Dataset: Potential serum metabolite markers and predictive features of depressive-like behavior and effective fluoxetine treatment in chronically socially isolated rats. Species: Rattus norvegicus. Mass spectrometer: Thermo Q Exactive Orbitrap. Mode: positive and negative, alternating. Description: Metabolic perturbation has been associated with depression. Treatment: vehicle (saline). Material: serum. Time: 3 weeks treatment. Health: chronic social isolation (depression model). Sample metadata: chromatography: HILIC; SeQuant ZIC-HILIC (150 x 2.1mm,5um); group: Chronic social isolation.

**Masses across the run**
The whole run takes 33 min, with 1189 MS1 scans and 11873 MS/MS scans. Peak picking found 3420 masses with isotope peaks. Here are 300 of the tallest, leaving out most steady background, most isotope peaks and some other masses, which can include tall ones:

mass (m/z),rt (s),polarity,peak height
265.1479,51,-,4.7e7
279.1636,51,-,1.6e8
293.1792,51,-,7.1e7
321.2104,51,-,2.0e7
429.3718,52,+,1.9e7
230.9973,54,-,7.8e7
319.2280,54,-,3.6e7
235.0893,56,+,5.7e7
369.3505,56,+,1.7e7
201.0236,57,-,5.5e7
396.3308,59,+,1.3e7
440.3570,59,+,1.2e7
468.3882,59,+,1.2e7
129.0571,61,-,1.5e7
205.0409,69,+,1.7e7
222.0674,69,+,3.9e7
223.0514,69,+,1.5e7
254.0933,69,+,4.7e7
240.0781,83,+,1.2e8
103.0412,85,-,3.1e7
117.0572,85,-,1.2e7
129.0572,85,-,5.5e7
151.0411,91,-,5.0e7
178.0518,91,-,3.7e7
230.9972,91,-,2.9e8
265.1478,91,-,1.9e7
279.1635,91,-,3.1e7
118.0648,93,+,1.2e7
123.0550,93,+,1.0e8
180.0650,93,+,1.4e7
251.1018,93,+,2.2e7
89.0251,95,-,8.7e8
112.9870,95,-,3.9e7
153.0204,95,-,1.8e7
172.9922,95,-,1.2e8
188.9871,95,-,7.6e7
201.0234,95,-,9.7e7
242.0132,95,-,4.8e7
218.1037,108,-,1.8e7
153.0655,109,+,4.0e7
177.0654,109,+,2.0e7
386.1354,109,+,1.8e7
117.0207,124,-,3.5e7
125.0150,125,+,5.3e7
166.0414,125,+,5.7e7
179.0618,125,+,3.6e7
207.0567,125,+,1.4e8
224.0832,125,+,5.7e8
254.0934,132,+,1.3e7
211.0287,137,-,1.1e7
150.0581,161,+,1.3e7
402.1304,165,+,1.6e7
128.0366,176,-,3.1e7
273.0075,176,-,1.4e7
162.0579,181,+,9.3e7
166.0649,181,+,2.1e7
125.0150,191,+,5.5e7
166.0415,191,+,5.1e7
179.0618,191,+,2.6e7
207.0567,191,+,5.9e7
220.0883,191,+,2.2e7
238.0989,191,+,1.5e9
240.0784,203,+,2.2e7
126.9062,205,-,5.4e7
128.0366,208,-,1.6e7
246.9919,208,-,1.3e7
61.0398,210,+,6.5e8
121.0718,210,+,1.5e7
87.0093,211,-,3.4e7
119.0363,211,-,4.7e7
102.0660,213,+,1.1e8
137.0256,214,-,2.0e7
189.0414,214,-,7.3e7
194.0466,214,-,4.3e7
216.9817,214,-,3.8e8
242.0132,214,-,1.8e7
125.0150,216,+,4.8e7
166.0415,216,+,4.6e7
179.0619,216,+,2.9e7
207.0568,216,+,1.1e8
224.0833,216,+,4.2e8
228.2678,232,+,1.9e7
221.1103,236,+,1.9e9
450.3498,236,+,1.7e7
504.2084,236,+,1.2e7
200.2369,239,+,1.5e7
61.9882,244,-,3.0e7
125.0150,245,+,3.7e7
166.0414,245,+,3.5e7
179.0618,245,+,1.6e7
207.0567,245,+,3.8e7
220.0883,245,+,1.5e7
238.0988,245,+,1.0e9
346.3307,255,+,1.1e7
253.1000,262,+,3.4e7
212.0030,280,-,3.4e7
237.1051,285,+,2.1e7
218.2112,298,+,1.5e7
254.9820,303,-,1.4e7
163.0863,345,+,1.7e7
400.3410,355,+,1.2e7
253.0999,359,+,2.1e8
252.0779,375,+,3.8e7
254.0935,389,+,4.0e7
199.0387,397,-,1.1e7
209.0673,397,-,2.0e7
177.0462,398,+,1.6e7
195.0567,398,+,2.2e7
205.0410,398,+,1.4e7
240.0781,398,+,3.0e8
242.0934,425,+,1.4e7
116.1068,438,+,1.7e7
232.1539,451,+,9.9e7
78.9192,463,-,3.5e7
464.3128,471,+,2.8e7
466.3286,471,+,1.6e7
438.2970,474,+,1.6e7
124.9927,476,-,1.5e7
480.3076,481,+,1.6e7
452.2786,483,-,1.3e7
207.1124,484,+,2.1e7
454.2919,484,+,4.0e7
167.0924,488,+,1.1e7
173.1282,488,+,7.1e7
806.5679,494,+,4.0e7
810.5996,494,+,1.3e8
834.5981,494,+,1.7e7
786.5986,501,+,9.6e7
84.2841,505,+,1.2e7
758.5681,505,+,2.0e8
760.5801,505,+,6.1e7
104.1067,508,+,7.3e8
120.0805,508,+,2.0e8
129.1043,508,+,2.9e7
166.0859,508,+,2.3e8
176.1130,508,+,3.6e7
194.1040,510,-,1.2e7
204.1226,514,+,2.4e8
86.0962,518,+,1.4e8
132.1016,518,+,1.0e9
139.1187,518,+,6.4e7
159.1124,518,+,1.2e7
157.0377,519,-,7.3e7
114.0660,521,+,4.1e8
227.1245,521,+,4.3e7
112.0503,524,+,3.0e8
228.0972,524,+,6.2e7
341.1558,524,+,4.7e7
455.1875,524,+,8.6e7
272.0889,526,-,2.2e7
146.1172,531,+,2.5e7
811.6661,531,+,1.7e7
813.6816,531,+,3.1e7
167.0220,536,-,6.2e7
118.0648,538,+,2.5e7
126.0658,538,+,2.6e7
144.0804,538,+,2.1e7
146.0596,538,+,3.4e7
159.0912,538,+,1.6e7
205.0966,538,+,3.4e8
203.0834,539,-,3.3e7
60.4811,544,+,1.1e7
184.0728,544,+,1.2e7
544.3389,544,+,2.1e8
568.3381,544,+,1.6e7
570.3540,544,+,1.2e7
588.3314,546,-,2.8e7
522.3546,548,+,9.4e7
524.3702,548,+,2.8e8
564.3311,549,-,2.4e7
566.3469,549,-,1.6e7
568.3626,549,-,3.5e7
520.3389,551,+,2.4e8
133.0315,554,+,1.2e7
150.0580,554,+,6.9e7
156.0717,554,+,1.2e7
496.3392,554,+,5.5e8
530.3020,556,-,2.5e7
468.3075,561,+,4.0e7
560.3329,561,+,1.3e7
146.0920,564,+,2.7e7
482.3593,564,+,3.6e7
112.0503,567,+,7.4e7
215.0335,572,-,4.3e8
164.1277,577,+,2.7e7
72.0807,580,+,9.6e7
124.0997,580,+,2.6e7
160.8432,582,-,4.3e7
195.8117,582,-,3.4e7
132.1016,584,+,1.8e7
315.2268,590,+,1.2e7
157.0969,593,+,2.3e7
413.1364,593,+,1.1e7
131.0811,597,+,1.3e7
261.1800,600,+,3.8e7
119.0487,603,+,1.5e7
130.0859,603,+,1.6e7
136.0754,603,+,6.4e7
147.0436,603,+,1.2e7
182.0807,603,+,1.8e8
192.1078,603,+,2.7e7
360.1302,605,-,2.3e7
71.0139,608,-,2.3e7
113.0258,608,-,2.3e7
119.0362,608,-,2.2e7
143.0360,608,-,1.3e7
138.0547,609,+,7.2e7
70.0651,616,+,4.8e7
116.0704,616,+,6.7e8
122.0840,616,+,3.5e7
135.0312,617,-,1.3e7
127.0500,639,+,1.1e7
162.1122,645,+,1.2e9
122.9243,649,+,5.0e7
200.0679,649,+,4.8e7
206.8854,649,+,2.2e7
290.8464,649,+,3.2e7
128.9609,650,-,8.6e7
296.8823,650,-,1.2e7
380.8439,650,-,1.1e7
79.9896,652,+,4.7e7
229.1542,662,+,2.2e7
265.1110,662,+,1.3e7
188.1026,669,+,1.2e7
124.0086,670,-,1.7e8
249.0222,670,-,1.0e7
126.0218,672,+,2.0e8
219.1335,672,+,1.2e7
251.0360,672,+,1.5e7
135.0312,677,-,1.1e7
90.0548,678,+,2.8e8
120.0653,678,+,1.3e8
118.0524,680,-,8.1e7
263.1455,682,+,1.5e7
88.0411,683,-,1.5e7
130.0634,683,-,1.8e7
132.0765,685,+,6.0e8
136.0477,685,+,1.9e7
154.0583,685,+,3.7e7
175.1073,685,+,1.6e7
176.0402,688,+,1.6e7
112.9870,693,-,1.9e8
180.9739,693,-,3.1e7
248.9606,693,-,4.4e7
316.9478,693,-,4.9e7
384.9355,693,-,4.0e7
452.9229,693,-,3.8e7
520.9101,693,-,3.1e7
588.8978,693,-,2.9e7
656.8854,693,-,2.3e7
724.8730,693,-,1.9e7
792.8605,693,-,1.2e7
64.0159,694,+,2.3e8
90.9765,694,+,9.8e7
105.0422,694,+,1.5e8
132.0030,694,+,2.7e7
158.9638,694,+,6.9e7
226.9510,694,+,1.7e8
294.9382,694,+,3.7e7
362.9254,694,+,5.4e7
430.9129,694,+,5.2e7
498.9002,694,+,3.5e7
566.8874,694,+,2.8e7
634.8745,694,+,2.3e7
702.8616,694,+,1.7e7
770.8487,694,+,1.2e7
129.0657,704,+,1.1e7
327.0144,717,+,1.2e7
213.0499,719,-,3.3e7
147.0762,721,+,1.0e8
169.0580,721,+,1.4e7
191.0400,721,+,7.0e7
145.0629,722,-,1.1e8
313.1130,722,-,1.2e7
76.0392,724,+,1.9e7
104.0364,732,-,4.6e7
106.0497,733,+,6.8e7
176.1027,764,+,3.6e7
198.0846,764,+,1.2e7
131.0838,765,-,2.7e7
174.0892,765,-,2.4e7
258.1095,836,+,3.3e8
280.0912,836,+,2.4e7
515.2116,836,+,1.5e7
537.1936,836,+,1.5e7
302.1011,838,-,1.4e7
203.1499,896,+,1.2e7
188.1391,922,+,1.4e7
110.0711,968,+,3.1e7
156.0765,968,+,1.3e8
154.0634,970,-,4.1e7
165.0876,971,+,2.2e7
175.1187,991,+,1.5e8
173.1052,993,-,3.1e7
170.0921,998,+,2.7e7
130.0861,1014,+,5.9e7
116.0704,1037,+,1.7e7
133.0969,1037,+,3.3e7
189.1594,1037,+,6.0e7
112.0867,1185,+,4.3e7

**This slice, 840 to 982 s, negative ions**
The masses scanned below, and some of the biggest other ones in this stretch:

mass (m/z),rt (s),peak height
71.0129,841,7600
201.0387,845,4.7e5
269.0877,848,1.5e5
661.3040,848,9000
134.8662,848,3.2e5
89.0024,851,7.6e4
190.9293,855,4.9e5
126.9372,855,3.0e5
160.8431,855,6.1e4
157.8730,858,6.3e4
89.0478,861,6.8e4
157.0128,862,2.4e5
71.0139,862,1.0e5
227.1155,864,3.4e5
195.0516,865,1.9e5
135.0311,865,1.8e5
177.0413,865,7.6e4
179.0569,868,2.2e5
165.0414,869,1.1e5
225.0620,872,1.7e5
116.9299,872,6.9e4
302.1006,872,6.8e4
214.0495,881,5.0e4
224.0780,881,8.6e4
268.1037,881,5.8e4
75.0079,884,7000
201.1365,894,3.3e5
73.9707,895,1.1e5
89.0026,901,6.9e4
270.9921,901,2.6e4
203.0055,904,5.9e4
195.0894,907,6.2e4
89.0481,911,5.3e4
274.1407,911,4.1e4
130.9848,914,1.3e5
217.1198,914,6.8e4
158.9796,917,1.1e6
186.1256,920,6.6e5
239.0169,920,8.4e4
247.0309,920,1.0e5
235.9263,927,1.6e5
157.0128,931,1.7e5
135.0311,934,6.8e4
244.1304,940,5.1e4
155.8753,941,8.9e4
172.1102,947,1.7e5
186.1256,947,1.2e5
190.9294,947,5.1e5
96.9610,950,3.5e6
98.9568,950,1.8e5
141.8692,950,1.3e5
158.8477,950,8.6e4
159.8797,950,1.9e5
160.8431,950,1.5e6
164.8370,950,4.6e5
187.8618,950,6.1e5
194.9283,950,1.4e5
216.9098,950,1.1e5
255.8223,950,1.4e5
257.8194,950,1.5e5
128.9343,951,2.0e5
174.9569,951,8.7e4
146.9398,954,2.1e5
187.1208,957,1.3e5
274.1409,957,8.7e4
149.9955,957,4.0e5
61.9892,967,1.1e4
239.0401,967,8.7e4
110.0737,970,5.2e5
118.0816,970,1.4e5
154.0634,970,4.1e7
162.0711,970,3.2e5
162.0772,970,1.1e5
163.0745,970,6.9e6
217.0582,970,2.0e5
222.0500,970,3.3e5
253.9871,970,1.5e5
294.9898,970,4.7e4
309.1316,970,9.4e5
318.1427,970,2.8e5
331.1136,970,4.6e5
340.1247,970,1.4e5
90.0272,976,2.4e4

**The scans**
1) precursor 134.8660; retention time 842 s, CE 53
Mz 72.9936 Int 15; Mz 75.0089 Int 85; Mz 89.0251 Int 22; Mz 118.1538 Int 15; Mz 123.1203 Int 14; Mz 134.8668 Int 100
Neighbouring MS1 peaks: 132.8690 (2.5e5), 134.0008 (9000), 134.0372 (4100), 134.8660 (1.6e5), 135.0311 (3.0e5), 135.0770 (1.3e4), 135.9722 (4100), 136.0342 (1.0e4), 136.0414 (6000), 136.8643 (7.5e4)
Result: Unknown. The spectrum may be mixed.

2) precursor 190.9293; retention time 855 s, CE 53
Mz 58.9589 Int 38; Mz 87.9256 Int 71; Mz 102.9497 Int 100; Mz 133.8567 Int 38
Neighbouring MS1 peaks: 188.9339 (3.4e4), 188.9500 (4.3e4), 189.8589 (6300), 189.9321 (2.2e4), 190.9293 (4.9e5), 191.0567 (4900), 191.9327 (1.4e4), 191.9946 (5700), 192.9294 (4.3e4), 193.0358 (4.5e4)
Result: Likely inorganic or metal-containing ion. Confidence 0.65.

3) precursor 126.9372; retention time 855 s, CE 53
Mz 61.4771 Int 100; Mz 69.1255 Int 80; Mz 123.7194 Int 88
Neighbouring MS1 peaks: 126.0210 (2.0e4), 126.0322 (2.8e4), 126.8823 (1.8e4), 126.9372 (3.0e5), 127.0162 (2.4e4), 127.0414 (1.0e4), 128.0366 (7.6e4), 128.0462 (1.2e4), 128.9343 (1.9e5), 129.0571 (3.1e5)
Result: Likely inorganic or metal-containing ion. A better scan would help confirm this. Confidence 0.75.

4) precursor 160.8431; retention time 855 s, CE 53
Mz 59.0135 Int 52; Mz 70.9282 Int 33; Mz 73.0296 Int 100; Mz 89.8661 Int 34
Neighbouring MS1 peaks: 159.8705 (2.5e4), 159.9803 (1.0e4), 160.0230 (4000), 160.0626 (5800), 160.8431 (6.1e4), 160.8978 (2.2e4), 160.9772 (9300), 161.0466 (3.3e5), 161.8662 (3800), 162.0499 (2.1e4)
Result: Likely inorganic or metal-containing ion. A better scan would help confirm this. Confidence 0.78. The spectrum may be mixed.

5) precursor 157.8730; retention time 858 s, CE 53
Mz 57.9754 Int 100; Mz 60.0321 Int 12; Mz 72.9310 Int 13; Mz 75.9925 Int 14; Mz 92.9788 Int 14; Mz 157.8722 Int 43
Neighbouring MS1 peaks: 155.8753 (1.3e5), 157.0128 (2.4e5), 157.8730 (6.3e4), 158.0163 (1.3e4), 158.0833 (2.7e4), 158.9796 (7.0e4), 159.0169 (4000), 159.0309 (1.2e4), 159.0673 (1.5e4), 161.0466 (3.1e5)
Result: Likely inorganic or metal-containing ion. Confidence 0.65.

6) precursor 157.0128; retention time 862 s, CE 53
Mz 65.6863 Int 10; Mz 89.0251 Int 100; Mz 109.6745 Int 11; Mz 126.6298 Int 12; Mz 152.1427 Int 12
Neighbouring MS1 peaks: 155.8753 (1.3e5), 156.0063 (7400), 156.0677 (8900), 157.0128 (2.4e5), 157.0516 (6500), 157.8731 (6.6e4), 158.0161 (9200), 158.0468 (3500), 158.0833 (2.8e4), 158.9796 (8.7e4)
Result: Ion formula probably C5H2N4NaO-. This ion alone may not settle the call. Much of the strong signal is not assigned to this ion.

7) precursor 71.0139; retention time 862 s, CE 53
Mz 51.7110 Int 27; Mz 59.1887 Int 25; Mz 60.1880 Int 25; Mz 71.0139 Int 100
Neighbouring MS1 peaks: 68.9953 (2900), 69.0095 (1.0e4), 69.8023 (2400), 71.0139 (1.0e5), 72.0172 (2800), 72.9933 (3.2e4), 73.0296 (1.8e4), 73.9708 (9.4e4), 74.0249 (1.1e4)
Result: Ion formula probably C3H3O2-. This ion alone may not settle the call.

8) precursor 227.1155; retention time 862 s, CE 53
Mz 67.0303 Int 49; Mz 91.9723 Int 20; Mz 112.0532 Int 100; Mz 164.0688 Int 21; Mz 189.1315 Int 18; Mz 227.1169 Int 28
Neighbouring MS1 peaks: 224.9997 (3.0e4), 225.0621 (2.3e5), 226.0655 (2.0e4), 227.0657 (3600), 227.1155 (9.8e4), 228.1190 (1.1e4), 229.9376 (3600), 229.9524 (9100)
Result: Tentative formulas, best first: C7H20N2O4P-, score 0.13.

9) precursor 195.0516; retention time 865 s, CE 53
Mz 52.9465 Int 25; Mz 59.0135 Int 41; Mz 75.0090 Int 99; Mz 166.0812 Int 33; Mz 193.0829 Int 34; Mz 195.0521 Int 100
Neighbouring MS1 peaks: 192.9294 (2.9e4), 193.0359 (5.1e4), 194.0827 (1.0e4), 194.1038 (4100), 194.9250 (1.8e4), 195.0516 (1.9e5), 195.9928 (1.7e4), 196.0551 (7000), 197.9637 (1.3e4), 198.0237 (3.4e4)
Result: Ion formula probably C7H7N4O3-. A better scan would help confirm this. Confidence 0.77.
Assigned peaks:
m/z 195.0521 C7H7N4O3- (precursor)
m/z 75.0090 C2H3O3-
m/z 59.0135 C2H3O2-

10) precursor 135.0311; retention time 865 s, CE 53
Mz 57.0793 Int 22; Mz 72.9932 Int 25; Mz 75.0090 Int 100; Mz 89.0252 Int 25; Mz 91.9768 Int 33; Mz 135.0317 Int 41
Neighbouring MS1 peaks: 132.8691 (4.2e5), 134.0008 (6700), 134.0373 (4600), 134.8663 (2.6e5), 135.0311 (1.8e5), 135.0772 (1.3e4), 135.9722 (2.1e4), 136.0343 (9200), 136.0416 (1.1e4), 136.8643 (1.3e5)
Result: Ion formula probably C5H3N4O-. This ion alone may not settle the call. The spectrum may be mixed.

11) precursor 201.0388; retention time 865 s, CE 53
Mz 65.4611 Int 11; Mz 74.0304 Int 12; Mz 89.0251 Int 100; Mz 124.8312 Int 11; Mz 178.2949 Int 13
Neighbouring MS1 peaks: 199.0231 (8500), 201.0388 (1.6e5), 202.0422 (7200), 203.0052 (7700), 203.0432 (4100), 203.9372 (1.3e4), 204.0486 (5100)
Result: Ion formula probably C7H6N4NaO2-. This ion alone may not settle the call. Confidence 0.89.

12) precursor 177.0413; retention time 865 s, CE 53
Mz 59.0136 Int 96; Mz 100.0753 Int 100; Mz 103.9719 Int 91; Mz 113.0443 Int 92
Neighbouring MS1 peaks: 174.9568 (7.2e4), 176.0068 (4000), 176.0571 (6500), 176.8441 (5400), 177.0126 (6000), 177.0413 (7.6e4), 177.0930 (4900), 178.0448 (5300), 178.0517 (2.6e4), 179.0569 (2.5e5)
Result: Ion formula probably C7H5N4O2-. This ion alone may not settle the call. Much of the strong signal is not assigned to this ion.

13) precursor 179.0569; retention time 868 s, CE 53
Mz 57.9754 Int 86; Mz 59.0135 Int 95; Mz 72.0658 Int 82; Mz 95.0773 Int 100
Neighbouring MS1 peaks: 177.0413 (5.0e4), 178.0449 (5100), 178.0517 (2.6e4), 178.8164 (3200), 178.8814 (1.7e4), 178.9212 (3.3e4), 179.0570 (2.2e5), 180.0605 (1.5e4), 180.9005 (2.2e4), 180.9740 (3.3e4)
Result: Ion formula probably C7H7N4O2-. A better scan would help confirm this. Much of the strong signal is not assigned to this ion.

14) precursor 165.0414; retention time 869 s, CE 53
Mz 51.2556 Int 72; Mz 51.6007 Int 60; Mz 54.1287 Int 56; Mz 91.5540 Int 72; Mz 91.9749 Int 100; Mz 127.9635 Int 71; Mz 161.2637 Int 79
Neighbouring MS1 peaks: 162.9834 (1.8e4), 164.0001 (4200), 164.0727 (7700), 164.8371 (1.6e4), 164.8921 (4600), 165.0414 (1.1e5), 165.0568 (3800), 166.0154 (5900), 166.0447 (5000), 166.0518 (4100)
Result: Ion formula probably C6H5N4O2-. This ion alone may not settle the call. Much of the strong signal is not assigned to this ion.

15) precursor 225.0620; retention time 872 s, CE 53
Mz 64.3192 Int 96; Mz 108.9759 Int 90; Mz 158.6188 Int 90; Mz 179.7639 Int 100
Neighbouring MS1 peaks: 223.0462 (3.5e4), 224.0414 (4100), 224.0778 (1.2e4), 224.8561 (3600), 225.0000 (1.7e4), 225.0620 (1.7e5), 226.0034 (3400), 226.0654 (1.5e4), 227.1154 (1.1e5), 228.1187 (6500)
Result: Ion formula probably C8H9N4O4-. This ion alone may not settle the call. Much of the strong signal is not assigned to this ion.

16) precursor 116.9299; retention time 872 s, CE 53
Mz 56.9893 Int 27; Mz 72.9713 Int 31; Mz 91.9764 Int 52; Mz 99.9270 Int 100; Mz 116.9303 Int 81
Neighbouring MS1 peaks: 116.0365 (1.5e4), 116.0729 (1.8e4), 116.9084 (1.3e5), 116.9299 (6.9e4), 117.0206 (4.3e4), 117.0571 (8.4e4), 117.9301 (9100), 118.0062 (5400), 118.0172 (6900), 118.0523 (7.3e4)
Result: Likely inorganic or metal-containing ion. Confidence 0.65. The spectrum may be mixed.

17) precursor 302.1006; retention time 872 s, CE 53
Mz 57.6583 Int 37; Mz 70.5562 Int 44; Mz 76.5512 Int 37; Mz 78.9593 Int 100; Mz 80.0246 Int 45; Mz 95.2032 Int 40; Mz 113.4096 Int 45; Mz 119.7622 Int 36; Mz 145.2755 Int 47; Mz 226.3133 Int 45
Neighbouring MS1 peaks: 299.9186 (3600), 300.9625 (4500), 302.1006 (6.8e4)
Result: Composition C9H21NO8P-; not identified further. A better scan would help confirm this. Much of the strong signal is not assigned to this ion.

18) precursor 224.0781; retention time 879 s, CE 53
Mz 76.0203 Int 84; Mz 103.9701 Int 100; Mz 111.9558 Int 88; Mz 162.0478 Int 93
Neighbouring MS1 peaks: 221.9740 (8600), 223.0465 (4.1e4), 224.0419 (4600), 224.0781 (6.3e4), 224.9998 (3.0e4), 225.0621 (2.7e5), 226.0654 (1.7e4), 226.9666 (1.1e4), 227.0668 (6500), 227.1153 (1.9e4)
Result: Ion formula probably C8H10N5O3-. Much of the strong signal is not assigned to this ion.

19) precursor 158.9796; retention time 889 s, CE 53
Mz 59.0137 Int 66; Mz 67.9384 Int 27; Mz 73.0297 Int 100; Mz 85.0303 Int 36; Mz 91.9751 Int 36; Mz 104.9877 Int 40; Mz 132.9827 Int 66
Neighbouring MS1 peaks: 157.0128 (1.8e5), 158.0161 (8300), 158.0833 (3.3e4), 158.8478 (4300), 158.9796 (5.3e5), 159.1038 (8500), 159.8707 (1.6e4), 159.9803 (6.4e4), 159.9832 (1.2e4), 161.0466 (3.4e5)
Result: Likely inorganic or metal-containing ion. A better scan would help confirm this. Confidence 0.78.

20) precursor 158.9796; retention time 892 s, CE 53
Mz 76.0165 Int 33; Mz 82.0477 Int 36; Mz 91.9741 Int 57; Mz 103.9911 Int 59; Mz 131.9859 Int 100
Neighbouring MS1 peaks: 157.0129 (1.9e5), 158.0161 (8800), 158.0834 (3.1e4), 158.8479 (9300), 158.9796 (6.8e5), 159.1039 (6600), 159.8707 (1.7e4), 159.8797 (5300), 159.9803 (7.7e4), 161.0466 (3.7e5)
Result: Likely inorganic or metal-containing ion. A better scan would help confirm this. Confidence 0.78.

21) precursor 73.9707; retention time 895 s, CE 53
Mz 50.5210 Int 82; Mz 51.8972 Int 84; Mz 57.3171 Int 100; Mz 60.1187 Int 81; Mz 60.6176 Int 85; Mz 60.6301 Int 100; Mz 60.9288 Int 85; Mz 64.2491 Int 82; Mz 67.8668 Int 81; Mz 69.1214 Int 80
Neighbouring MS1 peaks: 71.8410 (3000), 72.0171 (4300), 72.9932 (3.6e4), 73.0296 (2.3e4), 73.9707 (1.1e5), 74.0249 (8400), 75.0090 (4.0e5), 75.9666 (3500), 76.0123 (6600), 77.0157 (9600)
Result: Likely inorganic or metal-containing ion. Confidence 0.65.

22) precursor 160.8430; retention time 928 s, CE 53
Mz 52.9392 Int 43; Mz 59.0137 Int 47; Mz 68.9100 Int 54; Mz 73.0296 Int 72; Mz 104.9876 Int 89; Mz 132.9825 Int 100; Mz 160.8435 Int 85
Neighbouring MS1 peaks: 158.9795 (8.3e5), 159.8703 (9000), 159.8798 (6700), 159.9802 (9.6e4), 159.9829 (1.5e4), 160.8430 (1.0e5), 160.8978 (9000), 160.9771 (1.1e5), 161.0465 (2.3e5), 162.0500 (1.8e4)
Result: Likely inorganic or metal-containing ion. A better scan would help confirm this. Confidence 0.78. The spectrum may be mixed.

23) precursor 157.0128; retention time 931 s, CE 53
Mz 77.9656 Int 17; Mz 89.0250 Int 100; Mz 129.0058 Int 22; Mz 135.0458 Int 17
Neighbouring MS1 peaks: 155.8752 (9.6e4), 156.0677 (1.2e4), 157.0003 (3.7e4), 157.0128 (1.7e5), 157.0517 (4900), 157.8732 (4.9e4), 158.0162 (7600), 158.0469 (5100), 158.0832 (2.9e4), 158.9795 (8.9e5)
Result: Ion formula probably C5H2N4NaO-. This ion alone may not settle the call. Much of the strong signal is not assigned to this ion.

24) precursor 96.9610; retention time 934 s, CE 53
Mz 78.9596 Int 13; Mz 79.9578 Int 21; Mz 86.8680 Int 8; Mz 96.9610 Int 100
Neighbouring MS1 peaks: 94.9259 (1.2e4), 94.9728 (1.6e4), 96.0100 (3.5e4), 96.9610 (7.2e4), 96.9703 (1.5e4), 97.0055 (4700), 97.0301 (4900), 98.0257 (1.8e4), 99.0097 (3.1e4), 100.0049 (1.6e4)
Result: Likely inorganic or metal-containing ion. A better scan would help confirm this. Confidence 0.78.

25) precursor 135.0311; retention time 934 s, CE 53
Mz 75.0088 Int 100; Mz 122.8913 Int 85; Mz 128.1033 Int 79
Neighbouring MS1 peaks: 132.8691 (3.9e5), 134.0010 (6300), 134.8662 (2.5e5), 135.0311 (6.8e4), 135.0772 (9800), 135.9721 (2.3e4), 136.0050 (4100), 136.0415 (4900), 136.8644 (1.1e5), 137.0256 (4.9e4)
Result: Ion formula probably C5H3N4O-. The spectrum may be mixed.

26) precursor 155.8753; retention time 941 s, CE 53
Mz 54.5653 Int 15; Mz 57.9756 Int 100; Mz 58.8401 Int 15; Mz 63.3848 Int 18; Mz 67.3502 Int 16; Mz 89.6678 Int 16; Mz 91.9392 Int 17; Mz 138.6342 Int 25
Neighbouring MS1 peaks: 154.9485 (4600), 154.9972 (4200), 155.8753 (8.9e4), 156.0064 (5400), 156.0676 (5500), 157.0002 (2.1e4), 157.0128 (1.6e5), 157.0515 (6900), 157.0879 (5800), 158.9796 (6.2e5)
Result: Likely inorganic or metal-containing ion. A better scan would help confirm this. Confidence 0.78.

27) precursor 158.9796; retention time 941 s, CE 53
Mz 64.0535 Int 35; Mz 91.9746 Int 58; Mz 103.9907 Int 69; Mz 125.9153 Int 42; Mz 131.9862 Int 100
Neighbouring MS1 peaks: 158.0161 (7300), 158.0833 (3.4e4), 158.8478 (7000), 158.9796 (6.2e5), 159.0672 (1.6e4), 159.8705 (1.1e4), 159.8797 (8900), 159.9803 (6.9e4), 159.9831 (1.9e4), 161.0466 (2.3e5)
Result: Likely inorganic or metal-containing ion. Confidence 0.65.

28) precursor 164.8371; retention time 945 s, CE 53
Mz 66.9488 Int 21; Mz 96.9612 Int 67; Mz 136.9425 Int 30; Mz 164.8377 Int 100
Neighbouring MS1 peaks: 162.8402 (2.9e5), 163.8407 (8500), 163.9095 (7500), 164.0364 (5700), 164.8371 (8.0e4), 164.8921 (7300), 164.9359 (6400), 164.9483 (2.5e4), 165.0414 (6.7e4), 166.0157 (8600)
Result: Likely inorganic or metal-containing ion. A better scan would help confirm this. Confidence 0.78. The spectrum may be mixed.

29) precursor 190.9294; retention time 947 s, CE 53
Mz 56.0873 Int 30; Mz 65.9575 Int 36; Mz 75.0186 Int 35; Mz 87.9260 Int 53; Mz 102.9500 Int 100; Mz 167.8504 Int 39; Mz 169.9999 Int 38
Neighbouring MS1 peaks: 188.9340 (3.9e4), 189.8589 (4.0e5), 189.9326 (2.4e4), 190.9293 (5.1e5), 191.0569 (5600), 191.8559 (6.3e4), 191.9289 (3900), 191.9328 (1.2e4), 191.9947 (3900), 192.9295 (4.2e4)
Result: Likely inorganic or metal-containing ion. Confidence 0.65.

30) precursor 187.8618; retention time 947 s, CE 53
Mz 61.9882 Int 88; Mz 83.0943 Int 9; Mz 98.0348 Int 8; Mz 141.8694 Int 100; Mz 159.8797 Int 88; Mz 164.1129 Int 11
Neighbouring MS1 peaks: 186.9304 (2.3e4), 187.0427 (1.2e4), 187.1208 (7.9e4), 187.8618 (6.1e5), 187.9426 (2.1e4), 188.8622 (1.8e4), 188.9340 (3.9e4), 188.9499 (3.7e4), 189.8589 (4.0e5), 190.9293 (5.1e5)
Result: Likely inorganic or metal-containing ion. Confidence 0.80.

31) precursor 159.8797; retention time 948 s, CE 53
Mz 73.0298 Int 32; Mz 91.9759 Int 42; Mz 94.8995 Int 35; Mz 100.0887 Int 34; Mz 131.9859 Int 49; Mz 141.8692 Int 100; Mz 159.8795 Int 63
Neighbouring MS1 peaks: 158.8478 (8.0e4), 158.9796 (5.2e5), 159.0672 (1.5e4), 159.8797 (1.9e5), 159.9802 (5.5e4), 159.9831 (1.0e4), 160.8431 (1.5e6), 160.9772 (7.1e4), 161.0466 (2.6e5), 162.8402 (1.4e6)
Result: Likely inorganic or metal-containing ion. Confidence 0.65.

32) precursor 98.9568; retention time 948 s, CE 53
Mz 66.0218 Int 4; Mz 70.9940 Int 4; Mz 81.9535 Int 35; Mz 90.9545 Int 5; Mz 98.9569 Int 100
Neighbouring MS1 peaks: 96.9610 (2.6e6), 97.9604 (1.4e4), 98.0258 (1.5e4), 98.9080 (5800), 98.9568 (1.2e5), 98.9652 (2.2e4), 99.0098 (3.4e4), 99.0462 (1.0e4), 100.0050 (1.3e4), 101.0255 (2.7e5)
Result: Likely inorganic or metal-containing ion. Confidence 0.65.

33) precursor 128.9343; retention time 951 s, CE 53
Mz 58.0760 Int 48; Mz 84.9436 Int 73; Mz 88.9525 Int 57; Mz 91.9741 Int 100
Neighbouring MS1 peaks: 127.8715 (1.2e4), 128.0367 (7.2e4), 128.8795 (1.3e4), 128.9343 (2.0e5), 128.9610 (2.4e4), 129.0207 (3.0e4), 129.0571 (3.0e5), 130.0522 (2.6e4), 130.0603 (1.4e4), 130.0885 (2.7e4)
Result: Likely inorganic or metal-containing ion. Confidence 0.65. The spectrum may be mixed.

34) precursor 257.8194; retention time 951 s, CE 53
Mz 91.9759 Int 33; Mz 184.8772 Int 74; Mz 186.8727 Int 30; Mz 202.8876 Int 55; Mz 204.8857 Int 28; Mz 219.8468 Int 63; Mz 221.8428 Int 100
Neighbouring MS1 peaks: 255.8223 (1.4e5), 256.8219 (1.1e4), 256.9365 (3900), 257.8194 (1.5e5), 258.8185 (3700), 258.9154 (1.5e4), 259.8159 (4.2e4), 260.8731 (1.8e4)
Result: Likely inorganic or metal-containing ion. Confidence 0.80.

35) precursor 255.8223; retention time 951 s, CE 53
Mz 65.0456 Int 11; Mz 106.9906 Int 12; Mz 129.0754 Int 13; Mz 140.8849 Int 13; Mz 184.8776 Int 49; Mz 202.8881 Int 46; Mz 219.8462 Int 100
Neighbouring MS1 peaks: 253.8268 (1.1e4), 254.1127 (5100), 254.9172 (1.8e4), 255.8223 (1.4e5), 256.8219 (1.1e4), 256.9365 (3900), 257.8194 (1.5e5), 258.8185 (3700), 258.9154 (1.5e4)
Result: Likely inorganic or metal-containing ion. Confidence 0.80.

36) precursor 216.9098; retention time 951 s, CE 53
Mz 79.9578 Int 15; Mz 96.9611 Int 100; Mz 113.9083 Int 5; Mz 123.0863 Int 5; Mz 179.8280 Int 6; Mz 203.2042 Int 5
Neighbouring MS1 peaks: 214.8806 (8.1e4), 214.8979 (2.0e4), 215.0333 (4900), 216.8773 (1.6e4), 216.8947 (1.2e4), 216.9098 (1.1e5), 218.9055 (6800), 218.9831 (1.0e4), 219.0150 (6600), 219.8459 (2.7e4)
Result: Likely inorganic or metal-containing ion. Confidence 0.65.

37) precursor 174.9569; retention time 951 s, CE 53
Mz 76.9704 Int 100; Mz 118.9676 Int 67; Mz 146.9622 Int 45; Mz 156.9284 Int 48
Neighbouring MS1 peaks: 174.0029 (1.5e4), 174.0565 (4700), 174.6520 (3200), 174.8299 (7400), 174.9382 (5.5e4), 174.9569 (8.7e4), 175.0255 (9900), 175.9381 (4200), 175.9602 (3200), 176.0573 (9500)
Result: Likely inorganic or metal-containing ion. Confidence 0.80.

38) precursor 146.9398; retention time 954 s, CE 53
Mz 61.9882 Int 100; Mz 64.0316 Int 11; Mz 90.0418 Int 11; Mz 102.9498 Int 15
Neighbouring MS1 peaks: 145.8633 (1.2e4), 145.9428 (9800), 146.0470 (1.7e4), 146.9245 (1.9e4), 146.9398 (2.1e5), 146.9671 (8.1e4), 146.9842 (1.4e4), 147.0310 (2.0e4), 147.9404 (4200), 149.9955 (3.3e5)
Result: Likely inorganic or metal-containing ion. A better scan would help confirm this. Confidence 0.78.

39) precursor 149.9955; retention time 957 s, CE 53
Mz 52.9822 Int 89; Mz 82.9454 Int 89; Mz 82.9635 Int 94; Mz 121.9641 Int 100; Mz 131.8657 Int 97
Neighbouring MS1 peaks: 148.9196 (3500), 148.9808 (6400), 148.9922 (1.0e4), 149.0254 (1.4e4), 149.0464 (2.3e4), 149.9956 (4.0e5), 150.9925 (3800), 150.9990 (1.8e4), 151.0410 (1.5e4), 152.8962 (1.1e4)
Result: Likely inorganic or metal-containing ion. Confidence 0.65.

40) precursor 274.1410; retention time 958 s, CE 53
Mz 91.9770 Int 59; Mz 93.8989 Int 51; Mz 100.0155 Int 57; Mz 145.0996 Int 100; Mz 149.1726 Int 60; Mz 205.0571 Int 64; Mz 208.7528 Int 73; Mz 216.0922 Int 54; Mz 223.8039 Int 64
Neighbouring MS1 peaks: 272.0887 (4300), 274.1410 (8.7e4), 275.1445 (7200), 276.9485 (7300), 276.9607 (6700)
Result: Ion formula probably C11H20N3O5-. A better scan would help confirm this. Much of the strong signal is not assigned to this ion.

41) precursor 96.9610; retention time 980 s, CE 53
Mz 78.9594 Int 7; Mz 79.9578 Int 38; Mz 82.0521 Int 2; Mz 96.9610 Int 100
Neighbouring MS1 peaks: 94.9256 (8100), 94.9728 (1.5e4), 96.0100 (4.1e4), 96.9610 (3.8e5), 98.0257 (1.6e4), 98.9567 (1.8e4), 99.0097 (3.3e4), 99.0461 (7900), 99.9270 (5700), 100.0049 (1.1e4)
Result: Likely inorganic or metal-containing ion. Confidence 0.65.

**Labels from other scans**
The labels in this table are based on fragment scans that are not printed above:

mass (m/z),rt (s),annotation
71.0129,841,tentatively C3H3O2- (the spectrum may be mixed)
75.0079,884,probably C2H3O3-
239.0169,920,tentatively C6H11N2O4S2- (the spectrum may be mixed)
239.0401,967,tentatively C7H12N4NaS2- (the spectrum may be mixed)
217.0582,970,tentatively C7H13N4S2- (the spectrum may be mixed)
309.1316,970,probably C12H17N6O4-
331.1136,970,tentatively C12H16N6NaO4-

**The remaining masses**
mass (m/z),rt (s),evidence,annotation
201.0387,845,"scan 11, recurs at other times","tentatively C7H6N4NaO2- (perhaps background, or a peak's tail)"
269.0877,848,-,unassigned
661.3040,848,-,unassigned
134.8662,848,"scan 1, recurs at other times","unassigned (perhaps background, or a peak's tail)"
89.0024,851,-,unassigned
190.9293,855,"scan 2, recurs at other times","probably an inorganic or metal-containing ion (perhaps background, or a peak's tail)"
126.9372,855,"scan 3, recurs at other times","probably an inorganic or metal-containing ion (perhaps background, or a peak's tail)"
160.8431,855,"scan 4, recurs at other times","probably an inorganic or metal-containing ion (perhaps background, or a peak's tail)"
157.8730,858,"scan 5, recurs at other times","probably an inorganic or metal-containing ion (perhaps background, or a peak's tail)"
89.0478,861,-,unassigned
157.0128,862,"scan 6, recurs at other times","tentatively C5H2N4NaO- (the spectrum may be mixed) (perhaps background, or a peak's tail)"
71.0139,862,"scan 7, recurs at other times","tentatively C3H3O2- (perhaps background, or a peak's tail)"
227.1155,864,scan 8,unassigned
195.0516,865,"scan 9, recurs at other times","tentatively C7H7N4O3- (perhaps background, or a peak's tail)"
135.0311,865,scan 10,tentatively C5H3N4O- (the spectrum may be mixed)
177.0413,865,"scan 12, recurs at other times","tentatively C7H5N4O2- (the spectrum may be mixed) (perhaps background, or a peak's tail)"
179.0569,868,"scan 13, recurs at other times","tentatively C7H7N4O2- (the spectrum may be mixed) (perhaps background, or a peak's tail)"
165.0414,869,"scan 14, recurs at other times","tentatively C6H5N4O2- (the spectrum may be mixed) (perhaps background, or a peak's tail)"
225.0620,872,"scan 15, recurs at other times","tentatively C8H9N4O4- (the spectrum may be mixed) (perhaps background, or a peak's tail)"
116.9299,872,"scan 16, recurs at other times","probably an inorganic or metal-containing ion (perhaps background, or a peak's tail)"
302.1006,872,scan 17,probably C9H21NO8P- (the spectrum may be mixed)
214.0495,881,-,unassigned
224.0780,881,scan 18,tentatively C8H10N5O3- (the spectrum may be mixed)
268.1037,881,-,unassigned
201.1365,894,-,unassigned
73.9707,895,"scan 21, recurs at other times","probably an inorganic or metal-containing ion (perhaps background, or a peak's tail)"
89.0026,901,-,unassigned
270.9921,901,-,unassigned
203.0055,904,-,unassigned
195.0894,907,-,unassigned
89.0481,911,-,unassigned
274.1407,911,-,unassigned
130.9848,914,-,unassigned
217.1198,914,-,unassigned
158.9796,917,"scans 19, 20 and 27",probably an inorganic or metal-containing ion
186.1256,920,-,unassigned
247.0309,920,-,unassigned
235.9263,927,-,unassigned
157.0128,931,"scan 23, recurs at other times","tentatively C5H2N4NaO- (the spectrum may be mixed) (perhaps background, or a peak's tail)"
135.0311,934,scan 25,tentatively C5H3N4O- (the spectrum may be mixed)
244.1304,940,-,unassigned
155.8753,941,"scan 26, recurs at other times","probably an inorganic or metal-containing ion (perhaps background, or a peak's tail)"
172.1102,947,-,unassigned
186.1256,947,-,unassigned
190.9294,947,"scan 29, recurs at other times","probably an inorganic or metal-containing ion (perhaps background, or a peak's tail)"
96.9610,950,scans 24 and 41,probably an inorganic or metal-containing ion
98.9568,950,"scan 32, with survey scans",probably an isotope peak of 96.9610
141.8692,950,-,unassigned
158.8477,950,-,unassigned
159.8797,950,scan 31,probably an inorganic or metal-containing ion
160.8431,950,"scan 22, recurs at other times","probably an inorganic or metal-containing ion (perhaps background, or a peak's tail)"
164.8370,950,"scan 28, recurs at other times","probably an inorganic or metal-containing ion (perhaps background, or a peak's tail)"
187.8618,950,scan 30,probably an inorganic or metal-containing ion
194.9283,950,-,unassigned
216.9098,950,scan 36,probably an inorganic or metal-containing ion
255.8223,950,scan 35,probably an inorganic or metal-containing ion
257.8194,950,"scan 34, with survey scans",probably an isotope peak of 255.8223
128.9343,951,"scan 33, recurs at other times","probably an inorganic or metal-containing ion (perhaps background, or a peak's tail)"
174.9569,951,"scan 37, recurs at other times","probably an inorganic or metal-containing ion (perhaps background, or a peak's tail)"
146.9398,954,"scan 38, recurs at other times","probably an inorganic or metal-containing ion (perhaps background, or a peak's tail)"
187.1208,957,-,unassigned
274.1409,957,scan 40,tentatively C11H20N3O5- (the spectrum may be mixed)
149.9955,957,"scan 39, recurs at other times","probably an inorganic or metal-containing ion (perhaps background, or a peak's tail)"
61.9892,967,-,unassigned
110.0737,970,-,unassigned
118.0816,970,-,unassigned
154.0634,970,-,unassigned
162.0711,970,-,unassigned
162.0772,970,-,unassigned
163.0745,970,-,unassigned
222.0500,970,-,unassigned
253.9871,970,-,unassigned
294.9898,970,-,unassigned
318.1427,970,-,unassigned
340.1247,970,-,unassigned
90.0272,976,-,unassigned